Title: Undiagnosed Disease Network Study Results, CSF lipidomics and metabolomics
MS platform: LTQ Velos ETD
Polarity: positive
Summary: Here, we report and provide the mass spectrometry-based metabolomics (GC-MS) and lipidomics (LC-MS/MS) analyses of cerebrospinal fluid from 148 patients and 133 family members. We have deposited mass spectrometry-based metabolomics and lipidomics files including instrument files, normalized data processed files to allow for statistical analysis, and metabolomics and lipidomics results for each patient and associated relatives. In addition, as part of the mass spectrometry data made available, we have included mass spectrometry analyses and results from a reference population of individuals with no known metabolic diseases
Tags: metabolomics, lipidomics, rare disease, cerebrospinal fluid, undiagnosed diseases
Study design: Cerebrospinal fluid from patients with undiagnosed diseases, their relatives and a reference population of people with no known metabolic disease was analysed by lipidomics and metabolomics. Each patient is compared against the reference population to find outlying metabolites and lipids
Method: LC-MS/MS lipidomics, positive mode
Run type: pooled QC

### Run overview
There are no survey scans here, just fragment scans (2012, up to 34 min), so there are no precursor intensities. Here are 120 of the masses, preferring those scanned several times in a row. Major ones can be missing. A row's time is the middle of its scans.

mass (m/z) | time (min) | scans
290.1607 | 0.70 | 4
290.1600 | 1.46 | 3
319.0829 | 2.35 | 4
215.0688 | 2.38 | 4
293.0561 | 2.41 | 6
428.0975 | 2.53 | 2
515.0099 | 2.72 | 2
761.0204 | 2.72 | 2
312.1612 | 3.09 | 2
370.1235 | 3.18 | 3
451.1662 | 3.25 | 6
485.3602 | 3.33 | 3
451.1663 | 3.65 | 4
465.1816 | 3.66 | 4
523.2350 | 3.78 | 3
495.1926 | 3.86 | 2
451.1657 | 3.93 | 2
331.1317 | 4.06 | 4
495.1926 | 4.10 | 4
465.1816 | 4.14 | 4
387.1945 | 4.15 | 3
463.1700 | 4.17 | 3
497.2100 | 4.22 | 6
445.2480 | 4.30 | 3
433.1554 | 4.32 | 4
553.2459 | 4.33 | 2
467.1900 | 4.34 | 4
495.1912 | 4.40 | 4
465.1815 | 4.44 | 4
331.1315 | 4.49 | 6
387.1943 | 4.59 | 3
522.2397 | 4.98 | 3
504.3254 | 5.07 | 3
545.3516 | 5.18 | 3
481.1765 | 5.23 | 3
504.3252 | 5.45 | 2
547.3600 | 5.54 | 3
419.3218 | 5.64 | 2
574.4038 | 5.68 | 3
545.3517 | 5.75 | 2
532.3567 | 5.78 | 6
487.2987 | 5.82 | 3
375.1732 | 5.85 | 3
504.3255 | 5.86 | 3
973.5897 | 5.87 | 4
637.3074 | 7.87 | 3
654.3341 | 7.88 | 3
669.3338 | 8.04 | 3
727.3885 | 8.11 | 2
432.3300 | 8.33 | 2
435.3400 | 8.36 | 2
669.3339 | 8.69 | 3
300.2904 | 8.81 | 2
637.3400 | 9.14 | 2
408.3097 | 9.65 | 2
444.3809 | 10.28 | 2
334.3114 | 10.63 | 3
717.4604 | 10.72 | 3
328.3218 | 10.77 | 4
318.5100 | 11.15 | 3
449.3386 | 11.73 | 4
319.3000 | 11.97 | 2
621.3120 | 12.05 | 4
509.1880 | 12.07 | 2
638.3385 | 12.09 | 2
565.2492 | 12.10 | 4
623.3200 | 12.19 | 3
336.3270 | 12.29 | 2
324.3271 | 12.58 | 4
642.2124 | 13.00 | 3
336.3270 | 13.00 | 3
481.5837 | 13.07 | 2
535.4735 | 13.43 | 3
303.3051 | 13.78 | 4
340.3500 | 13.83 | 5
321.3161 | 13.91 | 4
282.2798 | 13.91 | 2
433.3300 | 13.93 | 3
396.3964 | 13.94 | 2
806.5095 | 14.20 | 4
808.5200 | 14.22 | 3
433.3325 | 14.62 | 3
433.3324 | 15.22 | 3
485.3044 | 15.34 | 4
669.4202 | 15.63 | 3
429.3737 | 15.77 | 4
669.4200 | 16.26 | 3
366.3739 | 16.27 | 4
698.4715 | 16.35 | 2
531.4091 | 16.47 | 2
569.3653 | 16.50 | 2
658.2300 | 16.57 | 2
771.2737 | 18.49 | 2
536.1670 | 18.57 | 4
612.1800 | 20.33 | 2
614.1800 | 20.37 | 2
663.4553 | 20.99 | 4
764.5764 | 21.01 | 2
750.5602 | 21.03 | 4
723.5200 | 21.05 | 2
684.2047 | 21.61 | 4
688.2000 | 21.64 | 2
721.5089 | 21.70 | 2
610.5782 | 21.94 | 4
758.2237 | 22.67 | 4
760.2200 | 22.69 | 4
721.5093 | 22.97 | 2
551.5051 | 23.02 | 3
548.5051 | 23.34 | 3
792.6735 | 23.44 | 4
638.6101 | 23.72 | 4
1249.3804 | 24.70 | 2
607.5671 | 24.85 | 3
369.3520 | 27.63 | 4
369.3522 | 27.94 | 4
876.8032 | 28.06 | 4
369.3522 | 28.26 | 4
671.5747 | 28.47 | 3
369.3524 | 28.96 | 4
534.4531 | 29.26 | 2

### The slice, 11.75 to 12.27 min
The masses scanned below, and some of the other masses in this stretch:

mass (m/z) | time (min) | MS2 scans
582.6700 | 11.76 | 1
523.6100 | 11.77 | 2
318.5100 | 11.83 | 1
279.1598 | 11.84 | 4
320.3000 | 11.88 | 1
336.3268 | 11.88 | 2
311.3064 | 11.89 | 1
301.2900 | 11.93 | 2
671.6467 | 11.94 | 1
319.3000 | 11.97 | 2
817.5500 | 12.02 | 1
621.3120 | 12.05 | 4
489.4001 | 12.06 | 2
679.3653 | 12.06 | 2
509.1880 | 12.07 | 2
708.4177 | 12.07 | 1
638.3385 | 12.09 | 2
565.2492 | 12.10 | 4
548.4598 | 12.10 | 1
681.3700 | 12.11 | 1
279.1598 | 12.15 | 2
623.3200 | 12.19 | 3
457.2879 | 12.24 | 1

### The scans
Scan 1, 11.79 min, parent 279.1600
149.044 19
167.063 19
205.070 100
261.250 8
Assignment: Ion formula C16H23O4+; adduct and structure open. This scan alone may not settle the call. Some main peaks are unassigned, so the spectrum may be mixed.

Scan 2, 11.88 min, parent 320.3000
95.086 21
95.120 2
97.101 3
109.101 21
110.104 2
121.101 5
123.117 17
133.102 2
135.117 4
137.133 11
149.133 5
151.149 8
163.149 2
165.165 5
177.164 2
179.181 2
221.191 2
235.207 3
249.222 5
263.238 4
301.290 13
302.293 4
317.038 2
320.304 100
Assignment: By mass alone: 109.101 C8H13+, 97.101 C7H13+, 95.086 C7H11+.

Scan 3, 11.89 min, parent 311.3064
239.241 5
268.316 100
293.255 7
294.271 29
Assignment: Tentative composition C19H39N2O+. This scan alone may not settle the call. Some main peaks are unassigned, so the spectrum may be mixed.

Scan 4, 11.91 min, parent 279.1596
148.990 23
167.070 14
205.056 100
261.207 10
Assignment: Ion formula C16H23O4+; adduct and structure open. This scan alone may not settle the call. Some main peaks are unassigned, so the spectrum may be mixed.

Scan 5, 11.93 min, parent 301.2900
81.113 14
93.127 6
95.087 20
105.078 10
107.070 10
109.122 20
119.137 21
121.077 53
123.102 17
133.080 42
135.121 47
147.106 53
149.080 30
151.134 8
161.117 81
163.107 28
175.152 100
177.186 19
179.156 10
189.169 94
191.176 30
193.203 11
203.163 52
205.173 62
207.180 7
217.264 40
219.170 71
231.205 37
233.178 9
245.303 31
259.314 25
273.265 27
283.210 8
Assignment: Ion formula C22H37+; adduct and structure open. This scan alone may not settle the call.

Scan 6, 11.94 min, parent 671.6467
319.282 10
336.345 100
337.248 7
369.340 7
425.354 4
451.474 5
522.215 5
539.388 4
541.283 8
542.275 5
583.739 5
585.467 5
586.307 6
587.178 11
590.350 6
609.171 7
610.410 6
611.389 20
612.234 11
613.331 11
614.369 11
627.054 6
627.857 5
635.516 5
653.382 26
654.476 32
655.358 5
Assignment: Tentative composition C44H83N2O2+. This ion alone may not settle the call. Some main peaks are unassigned, so the spectrum may be mixed.

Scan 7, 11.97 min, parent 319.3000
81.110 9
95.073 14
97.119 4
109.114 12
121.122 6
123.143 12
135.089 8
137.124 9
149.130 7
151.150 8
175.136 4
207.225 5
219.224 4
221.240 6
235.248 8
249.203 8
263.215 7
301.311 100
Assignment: Ion formula C22H39O+; adduct and structure open. This scan alone may not settle the call. Some main peaks are unassigned, so the spectrum may be mixed.

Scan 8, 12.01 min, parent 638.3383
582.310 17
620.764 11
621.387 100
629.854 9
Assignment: Tentative composition C33H54NO7P2+. This ion alone may not settle the call. Some main peaks are unassigned, so the spectrum may be mixed.

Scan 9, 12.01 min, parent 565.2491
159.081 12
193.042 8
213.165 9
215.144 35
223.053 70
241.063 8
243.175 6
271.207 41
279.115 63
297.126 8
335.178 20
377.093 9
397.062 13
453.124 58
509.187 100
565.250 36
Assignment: Tentative composition C29H43O7P2+. Estimated probability 0.58.
Peaks: 159.081 C11H11O+; 213.165 C16H21+; 215.144 C15H19O+; 223.053 C11H12O3P+; 241.063 C11H14O4P+; 243.175 C17H23O+; 271.207 C19H27O+; 279.115 C15H20O3P+; 297.126 C15H22O4P+; 335.178 C19H28O3P+; 377.093 C15H23O7P2+; 397.062 C17H19O7P2+; 453.124 C21H27O7P2+; 509.187 C25H35O7P2+; 565.250 C29H43O7P2+ precursor

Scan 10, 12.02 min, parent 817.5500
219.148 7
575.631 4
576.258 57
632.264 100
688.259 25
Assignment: Tentative composition C48H73N4O7+. This scan alone may not settle the call. Some main peaks are unassigned, so the spectrum may be mixed.

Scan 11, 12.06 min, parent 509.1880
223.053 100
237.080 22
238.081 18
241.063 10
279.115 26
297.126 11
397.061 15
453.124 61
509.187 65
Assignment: Likely metal adduct ion. Estimated probability 0.66.

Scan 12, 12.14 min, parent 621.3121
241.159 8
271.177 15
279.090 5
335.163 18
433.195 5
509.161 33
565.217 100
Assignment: Ion formula C33H51O7P2+; adduct and structure open. This scan alone may not settle the call. Some main peaks are unassigned, so the spectrum may be mixed.

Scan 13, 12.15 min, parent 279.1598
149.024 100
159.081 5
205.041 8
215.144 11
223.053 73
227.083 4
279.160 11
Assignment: Tentatively Dibutyl phthalate, CCCCOC(=O)c1ccccc1C(=O)OCCCC or a related isomer (C16H22O4, [M+H]+). Estimated probability 0.52.
Peaks: 149.024 C8H5O3+; 159.081 C11H11O+; 215.144 C15H19O+; 279.160 C16H23O4+ precursor

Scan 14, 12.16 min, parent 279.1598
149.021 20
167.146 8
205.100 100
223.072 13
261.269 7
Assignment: Ion formula C16H23O4+; adduct and structure open. This scan alone may not settle the call.

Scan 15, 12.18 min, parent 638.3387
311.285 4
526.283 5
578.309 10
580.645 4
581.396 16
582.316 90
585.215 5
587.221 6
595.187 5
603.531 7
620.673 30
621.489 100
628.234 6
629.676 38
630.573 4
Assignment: Tentative composition C33H54NO7P2+. This ion alone may not settle the call. Some main peaks are unassigned, so the spectrum may be mixed.

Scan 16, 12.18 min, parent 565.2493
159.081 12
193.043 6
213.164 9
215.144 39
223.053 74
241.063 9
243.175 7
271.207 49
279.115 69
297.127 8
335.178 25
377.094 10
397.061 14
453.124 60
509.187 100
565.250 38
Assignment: Tentative composition C29H43O7P2+. Estimated probability 0.58.
Peaks: 159.081 C11H11O+; 213.164 C16H21+; 215.144 C15H19O+; 223.053 C11H12O3P+; 241.063 C11H14O4P+; 243.175 C17H23O+; 271.207 C19H27O+; 279.115 C15H20O3P+; 297.127 C15H22O4P+; 335.178 C19H28O3P+; 377.094 C15H23O7P2+; 397.061 C17H19O7P2+; 453.124 C21H27O7P2+; 509.187 C25H35O7P2+; 565.250 C29H43O7P2+ precursor

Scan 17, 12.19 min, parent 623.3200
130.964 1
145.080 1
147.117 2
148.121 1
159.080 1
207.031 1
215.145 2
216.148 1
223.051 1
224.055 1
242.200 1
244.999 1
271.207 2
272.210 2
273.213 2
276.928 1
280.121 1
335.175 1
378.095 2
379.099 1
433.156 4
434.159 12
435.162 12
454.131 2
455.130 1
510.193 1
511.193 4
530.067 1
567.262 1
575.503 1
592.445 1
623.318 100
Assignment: Tentative composition C33H51O7P2+. What was isolated is the M+2 isotope of that ion.

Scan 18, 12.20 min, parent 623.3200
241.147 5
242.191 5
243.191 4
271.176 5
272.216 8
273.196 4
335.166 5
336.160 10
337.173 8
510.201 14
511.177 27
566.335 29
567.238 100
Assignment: Tentative composition C33H51O7P2+. What was isolated is the M+2 isotope of that ion.

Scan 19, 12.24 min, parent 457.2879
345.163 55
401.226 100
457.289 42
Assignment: Likely formula C28H41O3P ([M+H]+, ion C28H42O3P+). Estimated probability 0.71.
Peaks: 345.163 C20H26O3P+; 401.226 C24H34O3P+; 457.289 C28H42O3P+ precursor
Candidates for C28H41O3P [M+H]+, with the chance of each: 27% CC(C)(C)c1cc(C(C)(C)C)c2op(O)oc3c(C(C)(C)C)cc(C(C)(C)C)cc3c2c1; 73% something else

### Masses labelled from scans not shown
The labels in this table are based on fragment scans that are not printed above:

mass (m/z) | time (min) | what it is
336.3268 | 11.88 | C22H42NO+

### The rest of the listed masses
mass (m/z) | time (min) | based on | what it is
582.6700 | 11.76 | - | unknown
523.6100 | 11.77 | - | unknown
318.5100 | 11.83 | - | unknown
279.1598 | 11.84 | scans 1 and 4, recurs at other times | probably C16H23O4+ (the spectrum may be mixed) (perhaps background, or a peak's tail)
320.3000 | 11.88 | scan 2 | unknown
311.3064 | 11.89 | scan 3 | tentatively C19H39N2O+ (the spectrum may be mixed)
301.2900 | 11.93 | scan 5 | probably C22H37+
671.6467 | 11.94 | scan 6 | tentatively C44H83N2O2+ (the spectrum may be mixed)
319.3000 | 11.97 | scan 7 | probably C22H39O+ (the spectrum may be mixed)
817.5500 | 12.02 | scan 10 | tentatively C48H73N4O7+ (the spectrum may be mixed)
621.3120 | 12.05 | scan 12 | probably C33H51O7P2+ (the spectrum may be mixed)
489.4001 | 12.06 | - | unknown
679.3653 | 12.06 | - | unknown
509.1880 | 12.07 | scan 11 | probably a metal adduct ion
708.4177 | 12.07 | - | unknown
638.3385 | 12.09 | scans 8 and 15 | tentatively C33H54NO7P2+ (the spectrum may be mixed)
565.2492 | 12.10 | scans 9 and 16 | tentatively C29H43O7P2+
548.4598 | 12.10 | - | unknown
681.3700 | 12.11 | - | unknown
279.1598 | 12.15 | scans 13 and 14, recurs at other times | tentatively Dibutyl phthalate or an isomer, C16H22O4 [M+H]+, usually a lab contaminant (perhaps background, or a peak's tail)
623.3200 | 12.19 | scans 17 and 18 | perhaps an isotope peak of C33H51O7P2+
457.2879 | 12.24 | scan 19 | probably C28H41O3P [M+H]+